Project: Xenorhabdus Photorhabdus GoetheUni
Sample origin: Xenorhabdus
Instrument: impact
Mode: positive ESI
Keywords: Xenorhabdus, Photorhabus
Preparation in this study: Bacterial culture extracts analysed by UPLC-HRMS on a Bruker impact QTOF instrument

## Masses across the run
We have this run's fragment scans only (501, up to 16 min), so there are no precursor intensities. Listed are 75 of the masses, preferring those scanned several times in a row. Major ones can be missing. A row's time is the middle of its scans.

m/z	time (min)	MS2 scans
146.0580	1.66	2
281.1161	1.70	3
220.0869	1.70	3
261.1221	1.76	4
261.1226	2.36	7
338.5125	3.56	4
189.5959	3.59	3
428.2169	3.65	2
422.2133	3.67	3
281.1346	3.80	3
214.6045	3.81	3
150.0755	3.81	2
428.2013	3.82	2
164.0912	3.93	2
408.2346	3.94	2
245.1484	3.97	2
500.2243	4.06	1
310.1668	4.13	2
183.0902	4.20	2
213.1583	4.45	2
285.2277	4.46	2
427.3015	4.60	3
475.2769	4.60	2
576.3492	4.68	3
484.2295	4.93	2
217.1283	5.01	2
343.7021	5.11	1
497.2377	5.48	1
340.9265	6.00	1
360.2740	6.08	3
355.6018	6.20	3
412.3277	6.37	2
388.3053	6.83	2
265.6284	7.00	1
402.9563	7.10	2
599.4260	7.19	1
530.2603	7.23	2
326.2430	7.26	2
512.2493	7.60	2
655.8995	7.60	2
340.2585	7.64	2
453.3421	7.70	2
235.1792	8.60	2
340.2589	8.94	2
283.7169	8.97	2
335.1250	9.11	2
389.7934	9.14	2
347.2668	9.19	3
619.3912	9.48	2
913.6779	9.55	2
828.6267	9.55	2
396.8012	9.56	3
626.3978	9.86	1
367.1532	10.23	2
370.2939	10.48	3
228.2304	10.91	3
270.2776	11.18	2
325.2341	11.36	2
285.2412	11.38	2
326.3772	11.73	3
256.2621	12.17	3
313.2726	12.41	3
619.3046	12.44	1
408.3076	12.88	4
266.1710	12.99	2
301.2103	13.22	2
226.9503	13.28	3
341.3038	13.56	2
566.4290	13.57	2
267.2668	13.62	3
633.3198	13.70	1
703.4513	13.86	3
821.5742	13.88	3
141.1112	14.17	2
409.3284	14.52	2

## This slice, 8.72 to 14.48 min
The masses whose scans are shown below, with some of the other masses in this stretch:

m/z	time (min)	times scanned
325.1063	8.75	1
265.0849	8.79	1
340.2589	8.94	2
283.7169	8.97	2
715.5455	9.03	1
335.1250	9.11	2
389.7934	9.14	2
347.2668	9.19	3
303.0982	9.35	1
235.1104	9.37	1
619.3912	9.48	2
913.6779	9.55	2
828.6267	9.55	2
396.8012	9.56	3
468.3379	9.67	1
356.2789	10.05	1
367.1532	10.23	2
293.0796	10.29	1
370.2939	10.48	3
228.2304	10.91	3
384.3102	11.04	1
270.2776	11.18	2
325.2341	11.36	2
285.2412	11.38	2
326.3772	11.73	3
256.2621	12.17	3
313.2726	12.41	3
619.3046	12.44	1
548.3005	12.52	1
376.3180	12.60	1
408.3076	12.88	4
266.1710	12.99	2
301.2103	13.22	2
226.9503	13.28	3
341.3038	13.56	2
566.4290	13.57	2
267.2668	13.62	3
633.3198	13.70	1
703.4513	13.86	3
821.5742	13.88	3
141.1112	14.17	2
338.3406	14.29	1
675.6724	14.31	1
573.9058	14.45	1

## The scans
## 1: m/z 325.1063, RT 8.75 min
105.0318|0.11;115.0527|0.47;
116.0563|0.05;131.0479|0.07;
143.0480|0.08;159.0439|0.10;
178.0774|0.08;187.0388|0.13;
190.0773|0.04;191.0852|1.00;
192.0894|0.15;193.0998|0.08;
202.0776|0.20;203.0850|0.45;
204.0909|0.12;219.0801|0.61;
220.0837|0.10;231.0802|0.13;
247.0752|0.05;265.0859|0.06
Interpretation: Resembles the [M+H]+ spectrum of Butyrolactone II (COC(=O)C1(Cc2ccc(O)cc2)OC(=O)C(O)=C1c1ccc(O)cc1, m/z 357.0969); the precursor differs by -O2. So [M+H]+ of C19H16O5. The scaffold is a hypothesis.
Fragment ions:
  247.0752 = C17H11O2+ (loss of C2H6O3)
  231.0802 = C17H11O+ (loss of C2H6O4)
  219.0801 = C16H11O+ (loss of C3H6O4)
  203.0850 = C16H11+ (loss of C3H6O5)
  193.0998 = C15H13+ (loss of C4H4O5)
  191.0852 = C15H11+ (loss of C4H6O5)
  187.0388 = C11H7O3+ (loss of C8H10O2)
  159.0439 = C10H7O2+ (loss of C9H10O3)
  143.0480 = C10H7O+ (loss of C9H10O4)
  131.0479 = C9H7O+ (loss of C10H10O4)
  115.0527 = C9H7+

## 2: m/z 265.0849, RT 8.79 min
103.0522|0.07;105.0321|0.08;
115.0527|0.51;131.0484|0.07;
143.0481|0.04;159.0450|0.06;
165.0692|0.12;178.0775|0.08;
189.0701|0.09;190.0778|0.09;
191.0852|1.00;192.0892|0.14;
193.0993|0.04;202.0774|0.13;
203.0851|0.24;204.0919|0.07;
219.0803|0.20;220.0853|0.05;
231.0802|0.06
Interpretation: Ion formula C17H13O3+; adduct and structure open.
Fragment ions:
  219.0803 = C16H11O+ (loss of CH2O2)
  203.0851 = C16H11+ (loss of CH2O3)
  193.0993 = C15H13+ (loss of C2O3)
  191.0852 = C15H11+ (loss of C2H2O3)
  189.0701 = C15H9+ (loss of C2H4O3)
  165.0692 = C13H9+ (loss of C4H4O3)
  143.0481 = C10H7O+ (loss of C7H6O2)
  131.0484 = C9H7O+ (loss of C8H6O2)
  115.0527 = C9H7+ (loss of C8H6O3)
  105.0321 = C7H5O+ (loss of C10H8O2)
  103.0522 = C8H7+ (loss of C9H6O3)

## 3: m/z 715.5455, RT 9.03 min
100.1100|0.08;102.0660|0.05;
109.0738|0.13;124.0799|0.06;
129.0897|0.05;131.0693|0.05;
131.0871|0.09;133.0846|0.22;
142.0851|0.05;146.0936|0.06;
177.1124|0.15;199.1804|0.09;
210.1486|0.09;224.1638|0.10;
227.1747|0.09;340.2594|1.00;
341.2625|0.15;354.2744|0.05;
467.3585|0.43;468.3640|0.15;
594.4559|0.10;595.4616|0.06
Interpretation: Tentative composition C40H71N6O5+.
Fragment ions:
  224.1638 = C13H22NO2+
  210.1486 = C12H20NO2+
  199.1804 = C11H23N2O+
  146.0936 = C10H12N+
  142.0851 = C7H12NO2+
  131.0693 = C6H11O3+
  109.0738 = C6H9N2+
  102.0660 = C3H8N3O+
  100.1100 = C6H14N+

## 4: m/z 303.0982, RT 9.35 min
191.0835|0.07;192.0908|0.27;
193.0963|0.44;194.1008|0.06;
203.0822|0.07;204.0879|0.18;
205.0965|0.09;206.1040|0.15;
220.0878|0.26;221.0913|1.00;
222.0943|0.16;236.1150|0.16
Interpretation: Ion formula C18H16NaO3+; adduct and structure open. Another ion of the same compound would help confirm this.
Fragment ions:
  221.0913 = C14H14NaO+ (loss of C4H2O2)
  191.0835 = C15H11+ (loss of C3H5NaO3)

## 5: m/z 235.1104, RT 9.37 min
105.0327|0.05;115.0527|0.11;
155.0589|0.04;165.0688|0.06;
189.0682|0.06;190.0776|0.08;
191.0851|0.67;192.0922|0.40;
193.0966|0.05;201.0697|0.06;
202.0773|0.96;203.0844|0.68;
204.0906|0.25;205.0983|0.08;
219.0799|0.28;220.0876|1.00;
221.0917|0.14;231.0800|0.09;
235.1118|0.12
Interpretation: Ion formula C17H15O+; adduct and structure open.
Fragment ions:
  235.1118 = precursor
  219.0799 = C16H11O+ (loss of CH4)
  205.0983 = C16H13+ (loss of CH2O)
  203.0844 = C16H11+ (loss of CH4O)
  201.0697 = C16H9+
  191.0851 = C15H11+ (loss of C2H4O)
  189.0682 = C15H9+ (loss of C2H6O)
  165.0688 = C13H9+ (loss of C4H6O)
  115.0527 = C9H7+ (loss of C8H8O)
  105.0327 = C7H5O+ (loss of C10H10)

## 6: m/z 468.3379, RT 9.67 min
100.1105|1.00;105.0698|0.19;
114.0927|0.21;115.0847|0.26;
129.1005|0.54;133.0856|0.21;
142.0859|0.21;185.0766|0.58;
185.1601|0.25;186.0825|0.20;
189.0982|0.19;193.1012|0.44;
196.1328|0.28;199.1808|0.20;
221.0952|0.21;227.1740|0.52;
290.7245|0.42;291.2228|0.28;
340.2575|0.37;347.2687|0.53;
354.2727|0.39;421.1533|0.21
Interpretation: By mass alone: 115.0847 C5H11N2O+, 100.1105 C6H14N+.

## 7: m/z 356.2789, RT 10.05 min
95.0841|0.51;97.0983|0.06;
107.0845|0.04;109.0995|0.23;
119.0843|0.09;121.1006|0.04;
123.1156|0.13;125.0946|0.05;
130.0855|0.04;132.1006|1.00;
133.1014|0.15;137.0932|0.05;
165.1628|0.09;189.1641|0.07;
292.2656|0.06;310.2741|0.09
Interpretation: Likely formula C20H37NO4 ([M+H]+, ion C20H38NO4+).
Fragment ions:
  310.2741 = C19H36NO2+ (loss of CH2O2)
  189.1641 = C14H21+
  165.1628 = C12H21+ (loss of C8H17NO4)
  137.0932 = C9H13O+
  132.1006 = C6H14NO2+
  130.0855 = C6H12NO2+
  125.0946 = C8H13O+
  123.1156 = C9H15+
  121.1006 = C9H13+
  119.0843 = C9H11+
  109.0995 = C8H13+
  107.0845 = C8H11+
  95.0841 = C7H11+

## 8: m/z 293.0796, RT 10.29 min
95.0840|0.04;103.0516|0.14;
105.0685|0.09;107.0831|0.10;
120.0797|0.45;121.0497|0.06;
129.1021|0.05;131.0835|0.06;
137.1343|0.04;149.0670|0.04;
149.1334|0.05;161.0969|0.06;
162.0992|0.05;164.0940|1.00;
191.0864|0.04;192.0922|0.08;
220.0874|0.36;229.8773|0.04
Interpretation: Tentative formulas, best first: C10H17N2O6S+ 0.12.

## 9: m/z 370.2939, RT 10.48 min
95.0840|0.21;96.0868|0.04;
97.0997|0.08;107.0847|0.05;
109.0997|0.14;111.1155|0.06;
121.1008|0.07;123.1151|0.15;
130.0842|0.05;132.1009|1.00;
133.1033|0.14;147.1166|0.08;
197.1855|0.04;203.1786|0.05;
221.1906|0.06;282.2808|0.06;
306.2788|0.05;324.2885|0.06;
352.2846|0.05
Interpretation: Tentative composition C21H40NO4+. Class: Carboxylic acids and derivatives.
Fragment ions:
  352.2846 = C21H38NO3+ (loss of H2O)
  324.2885 = C20H38NO2+ (loss of CH2O2)
  306.2788 = C20H36NO+ (loss of CH2O2 + H2O)
  203.1786 = C15H23+
  147.1166 = C11H15+
  132.1009 = C6H14NO2+
  130.0842 = C6H12NO2+
  123.1151 = C9H15+
  121.1008 = C9H13+
  111.1155 = C8H15+
  109.0997 = C8H13+
  107.0847 = C8H11+
  97.0997 = C7H13+
  95.0840 = C7H11+

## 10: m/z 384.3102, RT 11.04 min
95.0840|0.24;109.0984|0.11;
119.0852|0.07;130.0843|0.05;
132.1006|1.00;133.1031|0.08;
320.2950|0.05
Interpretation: Tentative composition C22H42NO4+. Class: Carboxylic acids and derivatives.
Fragment ions:
  320.2950 = C21H38NO+ (loss of CH2O2 + H2O)
  132.1006 = C6H14NO2+
  130.0843 = C6H12NO2+
  119.0852 = C9H11+
  109.0984 = C8H13+
  95.0840 = C7H11+

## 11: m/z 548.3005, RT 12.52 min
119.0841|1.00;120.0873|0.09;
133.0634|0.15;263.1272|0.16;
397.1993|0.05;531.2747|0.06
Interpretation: Formula only (level 4): ion C22H42N7O9+; adduct uncertain.
Fragment ions:
  531.2747 = C22H39N6O9+ (loss of NH3)
  397.1993 = C13H29N6O8+ (loss of C9H13NO)
  133.0634 = C9H9O+
  119.0841 = C9H11+

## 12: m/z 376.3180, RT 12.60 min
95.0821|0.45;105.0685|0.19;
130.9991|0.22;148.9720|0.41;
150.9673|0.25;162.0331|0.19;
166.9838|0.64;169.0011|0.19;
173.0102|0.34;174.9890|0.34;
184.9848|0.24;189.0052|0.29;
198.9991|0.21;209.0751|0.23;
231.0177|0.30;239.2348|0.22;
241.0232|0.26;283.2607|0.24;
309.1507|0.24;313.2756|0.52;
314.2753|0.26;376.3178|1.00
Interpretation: No annotation.

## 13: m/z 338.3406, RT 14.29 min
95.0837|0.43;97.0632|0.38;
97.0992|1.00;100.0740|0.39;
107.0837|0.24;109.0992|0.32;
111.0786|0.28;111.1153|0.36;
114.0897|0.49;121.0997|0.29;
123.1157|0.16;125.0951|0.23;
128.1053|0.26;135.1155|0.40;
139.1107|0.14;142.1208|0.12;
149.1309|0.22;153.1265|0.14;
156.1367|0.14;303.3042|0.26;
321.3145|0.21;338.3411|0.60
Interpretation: Level 3: C22H43NO | [M+H]+ | FA 22:1 amide or isomer.
Fragment ions:
  338.3411 = precursor
  321.3145 = C22H41O+ (loss of NH3)
  303.3042 = C22H39+ (loss of H2O + NH3)
  156.1367 = C9H18NO+ (loss of C13H26)
  153.1265 = C10H17O+ (loss of C12H27N)
  149.1309 = C11H17+
  142.1208 = C8H16NO+ (loss of C14H28)
  139.1107 = C9H15O+ (loss of C13H29N)
  135.1155 = C10H15+
  128.1053 = C7H14NO+
  125.0951 = C8H13O+
  123.1157 = C9H15+
  121.0997 = C9H13+
  114.0897 = C6H12NO+
  111.1153 = C8H15+
  109.0992 = C8H13+
  107.0837 = C8H11+
  100.0740 = C5H10NO+
  97.0992 = C7H13+
  95.0837 = C7H11+

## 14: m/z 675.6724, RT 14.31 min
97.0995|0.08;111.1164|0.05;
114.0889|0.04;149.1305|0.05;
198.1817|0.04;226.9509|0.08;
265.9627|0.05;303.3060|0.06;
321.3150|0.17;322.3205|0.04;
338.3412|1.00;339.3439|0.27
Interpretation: Comes out with scan 13, and the two masses fit one molecule, C22H43NO, as [M+H]+ there and [2M+H]+ here. That would make the ion C44H87N2O2+.
Fragment ions:
  338.3412 = C22H44NO+
  321.3150 = C22H41O+
  198.1817 = C12H24NO+
  149.1305 = C11H17+
  114.0889 = C6H12NO+
  111.1164 = C8H15+
  97.0995 = C7H13+

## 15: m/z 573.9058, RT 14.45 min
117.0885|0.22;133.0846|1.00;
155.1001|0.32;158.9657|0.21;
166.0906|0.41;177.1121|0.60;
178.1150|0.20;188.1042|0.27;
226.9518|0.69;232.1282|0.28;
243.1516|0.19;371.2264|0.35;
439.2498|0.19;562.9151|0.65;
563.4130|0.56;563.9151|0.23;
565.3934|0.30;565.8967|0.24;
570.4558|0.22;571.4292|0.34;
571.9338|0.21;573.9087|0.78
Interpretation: No annotation.

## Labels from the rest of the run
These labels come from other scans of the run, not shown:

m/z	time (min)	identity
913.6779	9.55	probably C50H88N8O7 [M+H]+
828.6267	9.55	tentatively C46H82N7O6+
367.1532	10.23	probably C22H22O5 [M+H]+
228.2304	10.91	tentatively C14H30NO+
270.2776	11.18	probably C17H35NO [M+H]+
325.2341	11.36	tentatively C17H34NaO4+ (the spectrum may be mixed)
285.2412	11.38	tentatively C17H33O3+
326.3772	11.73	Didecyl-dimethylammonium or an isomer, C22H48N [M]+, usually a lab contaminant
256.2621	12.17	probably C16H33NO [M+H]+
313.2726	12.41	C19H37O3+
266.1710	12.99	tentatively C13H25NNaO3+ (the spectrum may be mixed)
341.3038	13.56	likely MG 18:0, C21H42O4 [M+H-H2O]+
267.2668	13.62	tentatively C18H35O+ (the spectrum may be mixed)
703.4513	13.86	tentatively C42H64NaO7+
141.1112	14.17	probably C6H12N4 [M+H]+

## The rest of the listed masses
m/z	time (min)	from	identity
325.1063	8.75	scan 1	probably C19H16O5 [M+H]+
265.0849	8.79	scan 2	C17H13O3+
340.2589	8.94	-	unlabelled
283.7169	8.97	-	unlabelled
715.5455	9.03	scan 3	tentatively C40H71N6O5+
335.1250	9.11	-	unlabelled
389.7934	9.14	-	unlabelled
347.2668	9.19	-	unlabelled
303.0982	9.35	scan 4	probably C18H16NaO3+
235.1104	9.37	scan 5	C17H15O+
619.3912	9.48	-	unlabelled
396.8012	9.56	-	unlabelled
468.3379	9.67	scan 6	unlabelled
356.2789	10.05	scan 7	probably C20H37NO4 [M+H]+
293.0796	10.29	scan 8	unlabelled
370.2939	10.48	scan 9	tentatively C21H40NO4+
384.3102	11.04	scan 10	tentatively C22H42NO4+
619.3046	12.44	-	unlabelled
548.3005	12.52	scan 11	C22H42N7O9+
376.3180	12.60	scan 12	unlabelled
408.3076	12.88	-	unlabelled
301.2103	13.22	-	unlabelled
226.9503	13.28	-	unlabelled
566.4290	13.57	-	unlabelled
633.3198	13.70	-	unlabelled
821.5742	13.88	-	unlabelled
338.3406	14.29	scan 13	tentatively FA 22:1 amide or an isomer, C22H43NO [M+H]+, usually a lab contaminant
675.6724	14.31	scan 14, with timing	probably [2M+H]+ of the molecule that gives 338.3406 (tentatively FA 22:1 amide or an isomer), usually a lab contaminant
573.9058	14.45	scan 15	unlabelled

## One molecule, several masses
- At 14.29 min, 2 masses probably come from one molecule, tentatively FA 22:1 amide or an isomer (C22H43NO), usually a lab contaminant: 338.3406 [M+H]+ and 675.6724 [2M+H]+.